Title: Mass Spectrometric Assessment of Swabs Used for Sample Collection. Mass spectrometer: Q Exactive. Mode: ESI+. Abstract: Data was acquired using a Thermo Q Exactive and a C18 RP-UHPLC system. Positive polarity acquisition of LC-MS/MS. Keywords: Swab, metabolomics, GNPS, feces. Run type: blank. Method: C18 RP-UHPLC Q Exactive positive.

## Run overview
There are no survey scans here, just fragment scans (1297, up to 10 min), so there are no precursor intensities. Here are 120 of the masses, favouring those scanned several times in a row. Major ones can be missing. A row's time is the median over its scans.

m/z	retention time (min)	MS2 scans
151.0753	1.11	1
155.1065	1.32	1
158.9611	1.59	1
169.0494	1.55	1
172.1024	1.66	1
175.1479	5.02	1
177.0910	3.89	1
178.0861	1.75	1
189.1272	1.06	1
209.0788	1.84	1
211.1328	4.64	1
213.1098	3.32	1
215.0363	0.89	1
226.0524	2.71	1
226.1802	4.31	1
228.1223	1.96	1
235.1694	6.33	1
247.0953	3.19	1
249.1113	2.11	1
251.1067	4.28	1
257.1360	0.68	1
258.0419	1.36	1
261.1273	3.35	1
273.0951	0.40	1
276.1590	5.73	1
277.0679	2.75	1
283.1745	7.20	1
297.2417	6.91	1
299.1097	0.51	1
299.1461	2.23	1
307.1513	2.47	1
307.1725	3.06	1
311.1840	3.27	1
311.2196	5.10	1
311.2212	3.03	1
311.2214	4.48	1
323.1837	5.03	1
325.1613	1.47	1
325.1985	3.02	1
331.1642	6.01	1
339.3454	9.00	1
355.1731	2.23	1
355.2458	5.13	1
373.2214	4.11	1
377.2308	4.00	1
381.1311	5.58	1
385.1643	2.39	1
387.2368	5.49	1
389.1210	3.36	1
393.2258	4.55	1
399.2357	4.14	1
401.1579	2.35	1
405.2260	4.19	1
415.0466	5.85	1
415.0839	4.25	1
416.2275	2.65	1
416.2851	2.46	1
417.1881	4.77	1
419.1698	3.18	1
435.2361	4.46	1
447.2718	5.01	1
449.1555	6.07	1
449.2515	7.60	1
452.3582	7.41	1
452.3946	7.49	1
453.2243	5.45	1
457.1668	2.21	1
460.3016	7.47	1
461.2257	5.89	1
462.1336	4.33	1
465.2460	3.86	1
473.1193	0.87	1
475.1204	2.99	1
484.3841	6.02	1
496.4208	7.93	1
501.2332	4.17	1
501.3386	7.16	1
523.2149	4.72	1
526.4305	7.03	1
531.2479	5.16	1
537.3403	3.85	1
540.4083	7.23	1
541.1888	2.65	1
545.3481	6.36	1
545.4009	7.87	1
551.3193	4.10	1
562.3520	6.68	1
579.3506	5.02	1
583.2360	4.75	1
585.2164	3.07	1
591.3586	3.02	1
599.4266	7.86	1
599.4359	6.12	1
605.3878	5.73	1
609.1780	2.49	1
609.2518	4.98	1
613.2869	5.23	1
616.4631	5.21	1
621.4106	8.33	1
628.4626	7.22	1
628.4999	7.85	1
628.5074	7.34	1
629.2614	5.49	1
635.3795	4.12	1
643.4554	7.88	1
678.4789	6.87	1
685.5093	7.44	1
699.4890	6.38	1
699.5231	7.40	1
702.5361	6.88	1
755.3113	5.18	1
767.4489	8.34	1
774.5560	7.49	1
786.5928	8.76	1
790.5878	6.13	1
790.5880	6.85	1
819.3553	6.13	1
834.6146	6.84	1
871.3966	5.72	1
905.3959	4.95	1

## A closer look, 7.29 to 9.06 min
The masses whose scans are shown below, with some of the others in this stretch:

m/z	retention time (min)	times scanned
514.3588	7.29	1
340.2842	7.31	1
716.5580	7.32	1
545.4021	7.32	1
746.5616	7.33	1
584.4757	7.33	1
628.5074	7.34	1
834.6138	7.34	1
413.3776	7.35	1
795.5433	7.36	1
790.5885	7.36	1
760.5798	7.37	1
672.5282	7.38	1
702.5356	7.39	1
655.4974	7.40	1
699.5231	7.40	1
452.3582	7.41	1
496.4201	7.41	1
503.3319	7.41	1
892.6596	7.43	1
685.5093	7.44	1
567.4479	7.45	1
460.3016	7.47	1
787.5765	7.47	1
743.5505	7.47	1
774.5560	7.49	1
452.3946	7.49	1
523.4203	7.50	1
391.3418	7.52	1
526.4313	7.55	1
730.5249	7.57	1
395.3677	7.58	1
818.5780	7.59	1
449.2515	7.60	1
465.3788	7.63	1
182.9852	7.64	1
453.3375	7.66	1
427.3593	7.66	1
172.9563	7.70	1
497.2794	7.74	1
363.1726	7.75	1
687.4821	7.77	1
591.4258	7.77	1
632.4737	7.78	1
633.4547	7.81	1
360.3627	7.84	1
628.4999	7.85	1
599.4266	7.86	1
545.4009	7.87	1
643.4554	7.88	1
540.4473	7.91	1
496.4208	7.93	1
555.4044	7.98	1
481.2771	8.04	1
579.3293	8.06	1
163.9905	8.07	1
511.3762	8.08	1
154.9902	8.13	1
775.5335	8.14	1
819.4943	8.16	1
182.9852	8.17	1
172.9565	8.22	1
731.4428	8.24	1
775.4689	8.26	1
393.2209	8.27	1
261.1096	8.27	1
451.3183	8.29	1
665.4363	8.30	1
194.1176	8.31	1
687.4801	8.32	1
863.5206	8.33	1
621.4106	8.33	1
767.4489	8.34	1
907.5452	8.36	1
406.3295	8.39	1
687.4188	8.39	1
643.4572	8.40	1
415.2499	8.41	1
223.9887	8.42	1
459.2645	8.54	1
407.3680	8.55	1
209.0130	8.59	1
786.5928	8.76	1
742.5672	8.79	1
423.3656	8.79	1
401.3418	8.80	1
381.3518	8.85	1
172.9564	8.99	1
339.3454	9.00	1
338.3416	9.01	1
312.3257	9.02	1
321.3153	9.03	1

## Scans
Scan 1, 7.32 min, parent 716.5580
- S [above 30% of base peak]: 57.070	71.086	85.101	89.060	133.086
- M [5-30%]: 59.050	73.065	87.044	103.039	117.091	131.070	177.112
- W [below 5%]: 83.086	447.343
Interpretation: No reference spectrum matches. No formula scored well. Low-mass fragments fit 133.086 C6H13O3+, 131.070 C6H11O3+, 117.091 C6H13O2+, 103.039 C4H7O3+, 89.060 C4H9O2+, 87.044 C4H7O2+, 85.101 C6H13+, 73.065 C4H9O+, 71.086 C5H11+, 59.050 C3H7O+, 57.070 C4H9+. Often a marker: 133.086 (polyethylene glycol unit), 89.060 (polyethylene glycol unit); isomers are possible.

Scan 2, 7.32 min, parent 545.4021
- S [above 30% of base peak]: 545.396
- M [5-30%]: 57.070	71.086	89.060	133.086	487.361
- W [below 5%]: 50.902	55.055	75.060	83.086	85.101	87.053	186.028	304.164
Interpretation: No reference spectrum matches. No formula scored well. Low-mass fragments fit 133.086 C6H13O3+, 89.060 C4H9O2+, 85.101 C6H13+, 83.086 C6H11+, 71.086 C5H11+, 57.070 C4H9+, 55.055 C4H7+. Often a marker: 133.086 (polyethylene glycol unit), 89.060 (polyethylene glycol unit); isomers are possible.

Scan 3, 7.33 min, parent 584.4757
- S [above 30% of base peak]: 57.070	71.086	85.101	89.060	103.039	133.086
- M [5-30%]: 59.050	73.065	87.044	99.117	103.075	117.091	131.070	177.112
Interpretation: [M+NH4]+ of C30H62O9; a weak lead is CCCCCCCCCCCCCCOCCOCCOCCOCCOCCOCCOCCOCCO or something close to it. Likely class: Organooxygen compounds.
Peak formulas, by exact mass: 57.070: C4H9+ | 59.050: C3H7O+ | 71.086: C5H11+ | 73.065: C4H9O+ | 85.101: C6H13+ | 87.044: C4H7O2+ | 89.060: C4H9O2+ | 99.117: C7H15+ | 103.039: C4H7O3+ | 103.075: C5H11O2+ | 117.091: C6H13O2+ | 131.070: C6H11O3+ | 133.086: C6H13O3+ | 177.112: C8H17O4+

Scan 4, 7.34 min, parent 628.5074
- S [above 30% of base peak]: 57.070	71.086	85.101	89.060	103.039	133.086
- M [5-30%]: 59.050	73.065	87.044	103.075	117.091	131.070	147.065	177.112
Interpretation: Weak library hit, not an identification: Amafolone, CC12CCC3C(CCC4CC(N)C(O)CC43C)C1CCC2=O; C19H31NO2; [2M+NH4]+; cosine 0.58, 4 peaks. No formula scored well. Low-mass fragments fit 133.086 C6H13O3+, 131.070 C6H11O3+, 103.075 C5H11O2+, 103.039 C4H7O3+, 89.060 C4H9O2+, 87.044 C4H7O2+, 85.101 C6H13+, 73.065 C4H9O+, 71.086 C5H11+, 59.050 C3H7O+, 57.070 C4H9+. Often a marker: 133.086 (polyethylene glycol unit), 89.060 (polyethylene glycol unit); isomers are possible.

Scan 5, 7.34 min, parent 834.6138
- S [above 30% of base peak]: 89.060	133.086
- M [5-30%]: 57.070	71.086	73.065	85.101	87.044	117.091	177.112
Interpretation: Likely formula C41H84O15 ([M+NH4]+, ion C41H88NO15+). Likely class: Organooxygen compounds.
Peak formulas, by exact mass: 57.070: C4H9+ | 71.086: C5H11+ | 73.065: C4H9O+ | 85.101: C6H13+ | 87.044: C4H7O2+ | 89.060: C4H9O2+ | 117.091: C6H13O2+ | 133.086: C6H13O3+ | 177.112: C8H17O4+
Structure candidates for C41H84O15 [M+NH4]+, most likely first: 28% CCCCCCCCCCCCCOCCOCCOCCOCCOCCOCCOCCOCCOCCOCCOCCOCCOCCOCCO | 6% CC(C)CCCCCCCCCCOCCOCCOCCOCCOCCOCCOCCOCCOCCOCCOCCOCCOCCOCCO | 66% none of these

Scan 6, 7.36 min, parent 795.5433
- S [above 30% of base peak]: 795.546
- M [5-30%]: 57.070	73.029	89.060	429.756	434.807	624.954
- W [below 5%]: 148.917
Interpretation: Likely formula C39H80O14 ([M+Na]+, ion C39H80NaO14+). Another ion of the same compound would help confirm this.
Peak formulas, by exact mass: 57.070: C4H9+ | 73.029: C3H5O2+ | 89.060: C4H9O2+ | 795.546: precursor

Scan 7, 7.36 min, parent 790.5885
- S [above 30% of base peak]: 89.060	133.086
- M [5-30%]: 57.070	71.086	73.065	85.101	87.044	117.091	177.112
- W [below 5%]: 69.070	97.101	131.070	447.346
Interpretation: Comes out with scan 6, and the two masses fit one molecule, C39H80O14, as [M+Na]+ there and [M+NH4]+ here. So this ion is probably C39H84NO14+.
Peak formulas, by exact mass: 57.070: C4H9+ | 71.086: C5H11+ | 73.065: C4H9O+ | 85.101: C6H13+ | 87.044: C4H7O2+ | 89.060: C4H9O2+ | 117.091: C6H13O2+ | 133.086: C6H13O3+ | 177.112: C8H17O4+
Structure candidates for C39H80O14 [M+NH4]+, most likely first: 26% CCCCCCCCCCCCCOCCOCCOCCOCCOCCOCCOCCOCCOCCOCCOCCOCCOCCO | 5% CC(C)CCCCCCCCCCOCCOCCOCCOCCOCCOCCOCCOCCOCCOCCOCCOCCOCCO | 69% none of these

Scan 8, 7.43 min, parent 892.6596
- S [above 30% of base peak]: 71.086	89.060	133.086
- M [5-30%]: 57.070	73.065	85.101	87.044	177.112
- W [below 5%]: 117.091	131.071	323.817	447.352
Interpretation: Likely formula C44H90O16 ([M+NH4]+, ion C44H94NO16+). Likely class: Organooxygen compounds.
Peak formulas, by exact mass: 57.070: C4H9+ | 71.086: C5H11+ | 73.065: C4H9O+ | 85.101: C6H13+ | 87.044: C4H7O2+ | 89.060: C4H9O2+ | 117.091: C6H13O2+ | 133.086: C6H13O3+ | 177.112: C8H17O4+

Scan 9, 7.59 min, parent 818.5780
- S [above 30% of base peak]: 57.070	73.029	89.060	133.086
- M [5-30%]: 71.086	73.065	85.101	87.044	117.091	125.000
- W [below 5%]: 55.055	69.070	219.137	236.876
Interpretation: Tentative composition C40H84NO15+.
Peak formulas, by exact mass: 55.055: C4H7+ | 57.070: C4H9+ | 69.070: C5H9+ | 71.086: C5H11+ | 73.029: C3H5O2+ | 73.065: C4H9O+ | 85.101: C6H13+ | 87.044: C4H7O2+ | 89.060: C4H9O2+ | 117.091: C6H13O2+ | 133.086: C6H13O3+
Structure candidates for C40H80O15 [M+NH4]+, most likely first: 6% CCCCCCCCCCCCOCCOCCOCCOCCOCCOCCOCCOCCOCCOCCOCCOCCOCCC(=O)OC | 4% CCCCCCCCCCCCCOCCOCCOCCOCCOCCOCCOCCOCCOCCOCCOCCOCCOCCC(=O)O | 90% none of these

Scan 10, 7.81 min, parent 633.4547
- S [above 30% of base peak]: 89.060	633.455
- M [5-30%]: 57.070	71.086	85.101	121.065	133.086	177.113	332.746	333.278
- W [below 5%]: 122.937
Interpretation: Likely formula C32H66O10 ([M+Na]+, ion C32H66NaO10+). Another ion of the same compound would help confirm this.
Peak formulas, by exact mass: 57.070: C4H9+ | 71.086: C5H11+ | 85.101: C6H13+ | 89.060: C4H9O2+ | 121.065: C8H9O+ | 133.086: C6H13O3+ | 177.113: C8H17O4+ | 633.455: precursor

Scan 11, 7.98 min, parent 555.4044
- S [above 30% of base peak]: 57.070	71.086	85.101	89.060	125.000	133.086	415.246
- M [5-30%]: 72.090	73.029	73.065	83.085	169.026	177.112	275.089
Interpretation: [M+H]+ of C28H59O8P; a weak lead is bis[2-(2-decoxyethoxy)ethyl] hydrogen phosphate, CCCCCCCCCCOCCOCCOP(=O)(O)OCCOCCOCCCCCCCCCC or something close to it. Likely class: Organic phosphoric acids and derivatives.
Peak formulas, by exact mass: 57.070: C4H9+ | 71.086: C5H11+ | 73.029: C3H5O2+ | 73.065: C4H9O+ | 83.085: C6H11+ | 85.101: C6H13+ | 125.000: C2H6O4P+ | 169.026: C4H10O5P+ | 275.089: C8H20O8P+ | 415.246: C18H40O8P+
Structure candidates for C28H59O8P [M+H]+, most likely first: 42% bis[2-(2-decoxyethoxy)ethyl] hydrogen phosphate, CCCCCCCCCCOCCOCCOP(=O)(O)OCCOCCOCCCCCCCCCC | 6% CCCCCCCCCCCCCCCCCCCCOCCOCCOCCOCCOP(=O)(O)O | 52% none of these

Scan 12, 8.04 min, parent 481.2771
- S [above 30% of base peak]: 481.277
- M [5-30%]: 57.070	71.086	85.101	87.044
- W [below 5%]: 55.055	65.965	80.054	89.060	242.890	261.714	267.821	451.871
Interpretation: Likely formula C24H42O8 ([M+Na]+, ion C24H42NaO8+). Another ion of the same compound would help confirm this.
Peak formulas, by exact mass: 55.055: C4H7+ | 57.070: C4H9+ | 71.086: C5H11+ | 85.101: C6H13+ | 87.044: C4H7O2+ | 89.060: C4H9O2+ | 481.277: precursor

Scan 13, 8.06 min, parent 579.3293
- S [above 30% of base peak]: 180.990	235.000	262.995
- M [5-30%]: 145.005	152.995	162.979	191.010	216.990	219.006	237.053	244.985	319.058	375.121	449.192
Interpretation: Likely formula C28H51O10P ([M+H]+, ion C28H52O10P+).
Peak formulas, by exact mass: 145.005: C5H6O3P+ | 152.995: C3H6O5P+ | 162.979: C4H4O5P+ | 180.990: C4H6O6P+ | 191.010: C6H8O5P+ | 216.990: C7H6O6P+ | 219.006: C7H8O6P+ | 235.000: C7H8O7P+ | 237.053: C8H14O6P+ | 244.985: C8H6O7P+ | 262.995: C8H8O8P+ | 449.192: C20H34O9P+
Structure candidates for C28H51O10P [M+H]+, most likely first: 18% CCCCOC(=O)CC(C(=O)OCCCC)P(=O)(OCCCC)C(CC(=O)OCCCC)C(=O)OCCCC (in silico) | 82% none of these

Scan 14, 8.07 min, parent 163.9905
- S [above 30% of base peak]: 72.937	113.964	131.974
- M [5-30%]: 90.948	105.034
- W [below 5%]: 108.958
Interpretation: Likely inorganic or metal-containing ion.

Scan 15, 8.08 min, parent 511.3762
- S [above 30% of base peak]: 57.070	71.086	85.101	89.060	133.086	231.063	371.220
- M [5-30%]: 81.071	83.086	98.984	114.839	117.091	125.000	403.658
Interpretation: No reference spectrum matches. Ranked ion formulas (unconfirmed): C26H56O7P+ 0.31. Low-mass fragments fit 133.086 C6H13O3+, 89.060 C4H9O2+, 85.101 C6H13+, 83.086 C6H11+, 71.086 C5H11+, 57.070 C4H9+. Often a marker: 133.086 (polyethylene glycol unit), 89.060 (polyethylene glycol unit); isomers are possible.

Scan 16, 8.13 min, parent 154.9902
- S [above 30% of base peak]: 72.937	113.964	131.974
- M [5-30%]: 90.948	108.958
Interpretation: Likely inorganic or metal-containing ion.

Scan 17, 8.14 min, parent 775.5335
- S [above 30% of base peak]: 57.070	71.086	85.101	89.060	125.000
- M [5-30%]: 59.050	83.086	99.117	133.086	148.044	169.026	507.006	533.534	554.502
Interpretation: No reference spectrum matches. No formula scored well. Low-mass fragments fit 133.086 C6H13O3+, 99.117 C7H15+, 89.060 C4H9O2+, 85.101 C6H13+, 83.086 C6H11+, 71.086 C5H11+, 59.050 C3H7O+, 57.070 C4H9+. Often a marker: 133.086 (polyethylene glycol unit), 89.060 (polyethylene glycol unit); isomers are possible.

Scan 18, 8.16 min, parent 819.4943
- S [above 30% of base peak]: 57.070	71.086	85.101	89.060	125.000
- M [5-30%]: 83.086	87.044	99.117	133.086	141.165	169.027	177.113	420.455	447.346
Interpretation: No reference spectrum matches. No formula scored well. Low-mass fragments fit 141.165 C10H21+, 133.086 C6H13O3+, 99.117 C7H15+, 89.060 C4H9O2+, 87.044 C4H7O2+, 85.101 C6H13+, 83.086 C6H11+, 71.086 C5H11+, 57.070 C4H9+. Often a marker: 133.086 (polyethylene glycol unit), 89.060 (polyethylene glycol unit); isomers are possible.

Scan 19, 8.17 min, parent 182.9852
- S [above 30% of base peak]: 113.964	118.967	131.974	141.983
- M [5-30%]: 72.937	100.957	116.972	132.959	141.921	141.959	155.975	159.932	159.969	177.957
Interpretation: Likely inorganic or metal-containing ion.

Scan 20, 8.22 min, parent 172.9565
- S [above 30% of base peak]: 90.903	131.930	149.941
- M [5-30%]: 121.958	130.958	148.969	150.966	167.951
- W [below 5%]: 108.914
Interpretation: Likely inorganic or metal-containing ion.

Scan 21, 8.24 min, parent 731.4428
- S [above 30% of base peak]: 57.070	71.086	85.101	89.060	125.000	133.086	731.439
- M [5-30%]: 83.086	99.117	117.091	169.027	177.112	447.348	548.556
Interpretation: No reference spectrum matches. No formula scored well. Low-mass fragments fit 133.086 C6H13O3+, 117.091 C6H13O2+, 99.117 C7H15+, 89.060 C4H9O2+, 85.101 C6H13+, 83.086 C6H11+, 71.086 C5H11+, 57.070 C4H9+. Often a marker: 133.086 (polyethylene glycol unit), 89.060 (polyethylene glycol unit); isomers are possible.

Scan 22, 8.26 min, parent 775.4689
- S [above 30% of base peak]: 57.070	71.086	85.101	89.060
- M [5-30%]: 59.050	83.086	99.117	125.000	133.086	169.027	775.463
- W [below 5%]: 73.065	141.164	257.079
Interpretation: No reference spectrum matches. No formula scored well. Low-mass fragments fit 133.086 C6H13O3+, 99.117 C7H15+, 89.060 C4H9O2+, 85.101 C6H13+, 83.086 C6H11+, 71.086 C5H11+, 59.050 C3H7O+, 57.070 C4H9+. Often a marker: 89.060 (polyethylene glycol unit); isomers are possible.

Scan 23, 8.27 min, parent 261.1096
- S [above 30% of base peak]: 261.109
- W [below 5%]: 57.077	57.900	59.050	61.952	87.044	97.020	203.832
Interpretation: Tentative composition C13H18NaO4+. A better scan would help confirm this.

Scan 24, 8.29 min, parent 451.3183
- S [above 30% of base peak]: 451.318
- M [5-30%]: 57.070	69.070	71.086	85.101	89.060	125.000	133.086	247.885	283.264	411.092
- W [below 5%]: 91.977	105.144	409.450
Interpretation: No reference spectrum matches. No formula scored well. Low-mass fragments fit 133.086 C6H13O3+, 89.060 C4H9O2+, 85.101 C6H13+, 71.086 C5H11+, 69.070 C5H9+, 57.070 C4H9+. Often a marker: 133.086 (polyethylene glycol unit), 89.060 (polyethylene glycol unit); isomers are possible.

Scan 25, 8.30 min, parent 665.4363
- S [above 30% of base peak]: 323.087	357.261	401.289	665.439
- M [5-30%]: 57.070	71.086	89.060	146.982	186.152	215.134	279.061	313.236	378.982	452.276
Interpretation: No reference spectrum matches. No formula scored well. Low-mass fragments fit 89.060 C4H9O2+, 71.086 C5H11+, 57.070 C4H9+.

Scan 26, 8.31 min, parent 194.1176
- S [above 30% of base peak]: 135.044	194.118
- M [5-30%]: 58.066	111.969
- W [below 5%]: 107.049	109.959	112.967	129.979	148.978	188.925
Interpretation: Tentatively (4-carboxyphenyl)methyl-trimethylazanium, C[N+](C)(C)Cc1ccc(C(=O)O)cc1 (C11H16NO2, [M]+).
Peak formulas, by exact mass: 58.066: C3H8N+ | 107.049: C7H7O+ | 135.044: C8H7O2+ | 194.118: precursor
Structure candidates for C11H16NO2 [M]+, most likely first: 57% (4-carboxyphenyl)methyl-trimethylazanium, C[N+](C)(C)Cc1ccc(C(=O)O)cc1 | 6% (3-carboxyphenyl)methyl-trimethylazanium, C[N+](C)(C)Cc1cccc(C(=O)O)c1 | 37% none of these

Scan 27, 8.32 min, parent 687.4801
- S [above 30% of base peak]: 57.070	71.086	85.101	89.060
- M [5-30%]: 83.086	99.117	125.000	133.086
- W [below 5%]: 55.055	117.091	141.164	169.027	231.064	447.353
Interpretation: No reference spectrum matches. Ranked ion formulas (unconfirmed): C39H68NaO8+ 0.34. Low-mass fragments fit 133.086 C6H13O3+, 99.117 C7H15+, 89.060 C4H9O2+, 85.101 C6H13+, 83.086 C6H11+, 71.086 C5H11+, 57.070 C4H9+. Often a marker: 133.086 (polyethylene glycol unit), 89.060 (polyethylene glycol unit); isomers are possible.

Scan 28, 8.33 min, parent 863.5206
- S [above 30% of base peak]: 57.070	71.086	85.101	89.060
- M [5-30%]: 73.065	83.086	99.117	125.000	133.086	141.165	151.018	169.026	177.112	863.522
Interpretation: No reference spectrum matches. No formula scored well. Low-mass fragments fit 133.086 C6H13O3+, 99.117 C7H15+, 89.060 C4H9O2+, 85.101 C6H13+, 83.086 C6H11+, 73.065 C4H9O+, 71.086 C5H11+, 57.070 C4H9+. Often a marker: 133.086 (polyethylene glycol unit), 89.060 (polyethylene glycol unit); isomers are possible.

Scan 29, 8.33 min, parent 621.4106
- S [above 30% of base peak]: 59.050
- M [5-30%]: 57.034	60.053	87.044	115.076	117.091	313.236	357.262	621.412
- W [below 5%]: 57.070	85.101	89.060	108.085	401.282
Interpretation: Likely formula C30H63O9P ([M+Na]+, ion C30H63NaO9P+). Another ion of the same compound would help confirm this.
Peak formulas, by exact mass: 57.034: C3H5O+ | 57.070: C4H9+ | 59.050: C3H7O+ | 87.044: C4H7O2+ | 89.060: C4H9O2+ | 115.076: C6H11O2+ | 117.091: C6H13O2+ | 313.236: C16H34NaO4+ | 357.262: C18H38NaO5+ | 621.412: precursor

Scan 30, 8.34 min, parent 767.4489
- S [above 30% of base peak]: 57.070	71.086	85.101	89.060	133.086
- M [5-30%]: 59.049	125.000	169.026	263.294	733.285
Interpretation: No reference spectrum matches. No formula scored well. Low-mass fragments fit 133.086 C6H13O3+, 89.060 C4H9O2+, 85.101 C6H13+, 71.086 C5H11+, 59.049 C3H7O+, 57.070 C4H9+. Often a marker: 133.086 (polyethylene glycol unit), 89.060 (polyethylene glycol unit); isomers are possible.

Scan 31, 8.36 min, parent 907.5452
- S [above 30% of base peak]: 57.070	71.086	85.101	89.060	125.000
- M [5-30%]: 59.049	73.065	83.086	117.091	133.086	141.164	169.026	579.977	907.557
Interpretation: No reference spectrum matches. No formula scored well. Low-mass fragments fit 141.164 C10H21+, 133.086 C6H13O3+, 117.091 C6H13O2+, 89.060 C4H9O2+, 85.101 C6H13+, 83.086 C6H11+, 73.065 C4H9O+, 71.086 C5H11+, 59.049 C3H7O+, 57.070 C4H9+. Often a marker: 89.060 (polyethylene glycol unit); isomers are possible.

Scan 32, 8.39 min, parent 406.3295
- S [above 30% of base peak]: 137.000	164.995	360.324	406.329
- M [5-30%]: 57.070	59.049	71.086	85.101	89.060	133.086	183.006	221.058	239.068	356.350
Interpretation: Tentative composition C23H45NNaO3+. Another ion of the same compound would help confirm this.
Peak formulas, by exact mass: 57.070: C4H9+ | 59.049: C3H7O+ | 71.086: C5H11+ | 85.101: C6H13+ | 360.324: C22H43NNaO+ | 406.329: precursor

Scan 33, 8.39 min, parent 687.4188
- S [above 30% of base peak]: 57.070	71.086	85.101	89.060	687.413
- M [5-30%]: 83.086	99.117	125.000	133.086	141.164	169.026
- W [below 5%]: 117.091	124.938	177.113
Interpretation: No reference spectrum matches. No formula scored well. Low-mass fragments fit 141.164 C10H21+, 133.086 C6H13O3+, 99.117 C7H15+, 89.060 C4H9O2+, 85.101 C6H13+, 83.086 C6H11+, 71.086 C5H11+, 57.070 C4H9+. Often a marker: 133.086 (polyethylene glycol unit), 89.060 (polyethylene glycol unit); isomers are possible.

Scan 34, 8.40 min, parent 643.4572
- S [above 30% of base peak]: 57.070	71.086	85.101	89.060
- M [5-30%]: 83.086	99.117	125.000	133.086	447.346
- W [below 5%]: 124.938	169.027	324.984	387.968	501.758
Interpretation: Tentative composition C32H68O10P+.
Peak formulas, by exact mass: 57.070: C4H9+ | 71.086: C5H11+ | 83.086: C6H11+ | 85.101: C6H13+ | 89.060: C4H9O2+ | 99.117: C7H15+ | 125.000: C2H6O4P+ | 133.086: C6H13O3+ | 169.027: C4H10O5P+
Structure candidates for C32H67O10P [M+H]+, most likely first: 26% bis[2-[2-(2-decoxyethoxy)ethoxy]ethyl] hydrogen phosphate, CCCCCCCCCCOCCOCCOCCOP(=O)(O)OCCOCCOCCOCCCCCCCCCC | 74% none of these

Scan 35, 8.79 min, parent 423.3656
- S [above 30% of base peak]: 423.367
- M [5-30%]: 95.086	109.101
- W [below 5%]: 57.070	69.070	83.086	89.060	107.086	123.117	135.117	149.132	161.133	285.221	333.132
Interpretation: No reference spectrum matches. No formula scored well. Low-mass fragments fit 161.133 C12H17+, 149.132 C11H17+, 135.117 C10H15+, 123.117 C9H15+, 109.101 C8H13+, 107.086 C8H11+, 95.086 C7H11+, 89.060 C4H9O2+, 83.086 C6H11+, 69.070 C5H9+, 57.070 C4H9+. Often a marker: 89.060 (polyethylene glycol unit); isomers are possible.

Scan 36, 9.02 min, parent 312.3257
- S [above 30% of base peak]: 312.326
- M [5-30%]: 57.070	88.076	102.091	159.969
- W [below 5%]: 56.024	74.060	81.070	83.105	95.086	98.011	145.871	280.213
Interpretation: Likely formula C20H41NO ([M+H]+, ion C20H42NO+). Likely class: Fatty Acyls.
Peak formulas, by exact mass: 57.070: C4H9+ | 74.060: C3H8NO+ | 81.070: C6H9+ | 88.076: C4H10NO+ | 95.086: C7H11+ | 102.091: C5H12NO+ | 312.326: precursor
Structure candidates for C20H41NO [M+H]+, most likely first: 46% Icosanamide, CCCCCCCCCCCCCCCCCCCC(N)=O | 5% 4-hexadecylmorpholine, CCCCCCCCCCCCCCCCN1CCOCC1 | 49% none of these

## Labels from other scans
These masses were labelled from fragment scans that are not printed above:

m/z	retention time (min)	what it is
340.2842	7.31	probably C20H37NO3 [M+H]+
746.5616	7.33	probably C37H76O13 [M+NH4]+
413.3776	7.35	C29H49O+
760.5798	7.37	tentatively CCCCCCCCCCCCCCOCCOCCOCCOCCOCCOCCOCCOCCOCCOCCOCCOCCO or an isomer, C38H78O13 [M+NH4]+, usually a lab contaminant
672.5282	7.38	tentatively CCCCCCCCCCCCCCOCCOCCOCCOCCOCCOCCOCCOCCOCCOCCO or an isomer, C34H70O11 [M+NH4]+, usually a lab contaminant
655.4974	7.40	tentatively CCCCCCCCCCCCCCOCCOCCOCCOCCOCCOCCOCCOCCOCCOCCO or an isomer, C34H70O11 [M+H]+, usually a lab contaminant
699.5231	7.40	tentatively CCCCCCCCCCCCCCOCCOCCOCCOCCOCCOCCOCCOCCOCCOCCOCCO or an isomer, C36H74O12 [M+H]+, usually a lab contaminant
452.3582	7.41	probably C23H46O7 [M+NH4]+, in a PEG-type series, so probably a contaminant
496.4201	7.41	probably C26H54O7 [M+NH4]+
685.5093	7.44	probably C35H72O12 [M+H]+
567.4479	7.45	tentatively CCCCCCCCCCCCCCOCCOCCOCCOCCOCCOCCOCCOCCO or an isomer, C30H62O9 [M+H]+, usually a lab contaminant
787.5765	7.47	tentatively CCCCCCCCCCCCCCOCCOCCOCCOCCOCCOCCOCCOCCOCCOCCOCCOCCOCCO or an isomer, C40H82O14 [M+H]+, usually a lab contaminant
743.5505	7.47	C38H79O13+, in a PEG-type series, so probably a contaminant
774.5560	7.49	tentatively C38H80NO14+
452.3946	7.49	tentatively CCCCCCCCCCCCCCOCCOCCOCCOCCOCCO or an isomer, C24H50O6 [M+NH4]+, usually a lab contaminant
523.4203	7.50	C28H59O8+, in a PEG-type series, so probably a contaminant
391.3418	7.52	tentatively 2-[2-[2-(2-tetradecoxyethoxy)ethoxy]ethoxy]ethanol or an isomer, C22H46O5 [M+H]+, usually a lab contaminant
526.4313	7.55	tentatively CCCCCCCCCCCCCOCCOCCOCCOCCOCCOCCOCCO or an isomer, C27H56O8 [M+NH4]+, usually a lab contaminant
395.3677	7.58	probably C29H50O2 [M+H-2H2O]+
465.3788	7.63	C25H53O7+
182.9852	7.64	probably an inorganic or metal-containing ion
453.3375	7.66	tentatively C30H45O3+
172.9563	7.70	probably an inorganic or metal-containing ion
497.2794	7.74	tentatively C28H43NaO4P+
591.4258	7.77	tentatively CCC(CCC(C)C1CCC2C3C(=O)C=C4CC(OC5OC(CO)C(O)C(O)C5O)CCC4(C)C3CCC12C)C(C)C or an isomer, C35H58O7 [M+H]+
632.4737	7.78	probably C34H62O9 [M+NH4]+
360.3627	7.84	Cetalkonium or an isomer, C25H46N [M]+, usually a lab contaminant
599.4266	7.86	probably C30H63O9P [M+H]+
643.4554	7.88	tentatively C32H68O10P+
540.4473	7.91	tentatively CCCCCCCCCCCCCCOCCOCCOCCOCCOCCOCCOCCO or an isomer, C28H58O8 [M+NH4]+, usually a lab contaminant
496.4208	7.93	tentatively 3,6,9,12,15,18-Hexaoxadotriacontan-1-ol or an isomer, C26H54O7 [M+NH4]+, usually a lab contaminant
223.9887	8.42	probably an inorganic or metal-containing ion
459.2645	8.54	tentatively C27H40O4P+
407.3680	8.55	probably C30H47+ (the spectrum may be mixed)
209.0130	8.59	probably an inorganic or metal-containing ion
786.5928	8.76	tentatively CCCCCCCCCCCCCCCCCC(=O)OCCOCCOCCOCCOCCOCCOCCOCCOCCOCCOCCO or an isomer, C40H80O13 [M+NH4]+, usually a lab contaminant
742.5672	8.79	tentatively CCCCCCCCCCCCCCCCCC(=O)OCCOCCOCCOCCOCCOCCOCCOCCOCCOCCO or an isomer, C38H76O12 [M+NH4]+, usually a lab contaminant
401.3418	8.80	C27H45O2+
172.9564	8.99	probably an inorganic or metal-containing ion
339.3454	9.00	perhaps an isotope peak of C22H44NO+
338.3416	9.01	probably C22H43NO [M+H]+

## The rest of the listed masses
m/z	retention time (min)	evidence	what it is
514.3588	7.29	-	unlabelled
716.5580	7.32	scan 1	unlabelled
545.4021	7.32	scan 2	unlabelled
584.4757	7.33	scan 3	tentatively CCCCCCCCCCCCCCOCCOCCOCCOCCOCCOCCOCCOCCO or an isomer, C30H62O9 [M+NH4]+, usually a lab contaminant
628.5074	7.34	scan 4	unlabelled
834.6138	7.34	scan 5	probably C41H84O15 [M+NH4]+
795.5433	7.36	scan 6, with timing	probably [M+Na]+ of the molecule that gives 790.5885 (C39H80O14)
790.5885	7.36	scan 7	probably C39H80O14 [M+NH4]+
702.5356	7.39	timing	probably [M+NH4]+ of the molecule that gives 685.5093 (C35H72O12)
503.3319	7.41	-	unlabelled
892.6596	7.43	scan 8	probably C44H90O16 [M+NH4]+
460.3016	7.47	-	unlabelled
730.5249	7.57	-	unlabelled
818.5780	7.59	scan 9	tentatively C40H84NO15+
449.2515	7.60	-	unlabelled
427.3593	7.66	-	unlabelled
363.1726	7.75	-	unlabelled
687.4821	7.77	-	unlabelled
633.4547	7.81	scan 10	probably C32H66O10 [M+Na]+
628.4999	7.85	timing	probably [M+NH4]+ of the molecule that gives 633.4547 (C32H66O10)
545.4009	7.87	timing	probably [M+Na]+ of the molecule that gives 540.4473 (tentatively CCCCCCCCCCCCCCOCCOCCOCCOCCOCCOCCOCCO or an isomer), usually a lab contaminant
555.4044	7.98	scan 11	tentatively bis[2-(2-decoxyethoxy)ethyl] hydrogen phosphate or an isomer, C28H59O8P [M+H]+
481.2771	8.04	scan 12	probably C24H42O8 [M+Na]+
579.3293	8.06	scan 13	probably C28H51O10P [M+H]+
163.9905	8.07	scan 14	probably an inorganic or metal-containing ion
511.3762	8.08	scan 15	unlabelled
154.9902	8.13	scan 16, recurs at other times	probably an inorganic or metal-containing ion (perhaps background, or a peak's tail)
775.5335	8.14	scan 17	unlabelled
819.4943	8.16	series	likely an ethoxylated polymer, one of a series with steps of C2H4O
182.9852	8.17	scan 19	probably an inorganic or metal-containing ion
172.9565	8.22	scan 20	probably an inorganic or metal-containing ion
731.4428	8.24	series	likely an ethoxylated polymer, one of a series with steps of C2H4O
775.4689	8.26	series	likely an ethoxylated polymer, one of a series with steps of C2H4O
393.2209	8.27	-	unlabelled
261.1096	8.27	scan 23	tentatively C13H18NaO4+
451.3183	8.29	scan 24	unlabelled
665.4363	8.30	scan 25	unlabelled
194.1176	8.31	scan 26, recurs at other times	tentatively (4-carboxyphenyl)methyl-trimethylazanium, C11H16NO2 [M]+, usually a lab contaminant (perhaps background, or a peak's tail)
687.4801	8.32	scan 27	unlabelled
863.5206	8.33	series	likely an ethoxylated polymer, one of a series with steps of C2H4O
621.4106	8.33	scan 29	probably C30H63O9P [M+Na]+
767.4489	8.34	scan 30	unlabelled
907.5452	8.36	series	likely an ethoxylated polymer, one of a series with steps of C2H4O
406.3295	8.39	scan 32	tentatively C23H45NNaO3+
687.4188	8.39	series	likely an ethoxylated polymer, one of a series with steps of C2H4O
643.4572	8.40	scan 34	tentatively C32H68O10P+
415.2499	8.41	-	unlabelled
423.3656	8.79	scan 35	unlabelled
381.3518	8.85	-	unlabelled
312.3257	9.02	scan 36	probably C20H41NO [M+H]+
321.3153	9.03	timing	probably [M+H-NH3]+ of the molecule that gives 338.3416 (C22H43NO)

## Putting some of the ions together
- At 7.36 min, 2 masses probably come from one molecule, C39H80O14: 790.5885 [M+NH4]+ and 795.5433 [M+Na]+.
- At 7.44 min, 2 masses probably come from one molecule, C35H72O12: 685.5093 [M+H]+ and 702.5356 [M+NH4]+.
- At 7.81 min, 2 masses probably come from one molecule, C32H66O10: 633.4547 [M+Na]+ and 628.4999 [M+NH4]+.
- At 7.91 min, 2 masses probably come from one molecule, tentatively CCCCCCCCCCCCCCOCCOCCOCCOCCOCCOCCOCCO or an isomer (C28H58O8), usually a lab contaminant: 540.4473 [M+NH4]+ and 545.4009 [M+Na]+.
- At 9.01 min, 2 masses probably come from one molecule, C22H43NO: 338.3416 [M+H]+ and 321.3153 [M+H-NH3]+.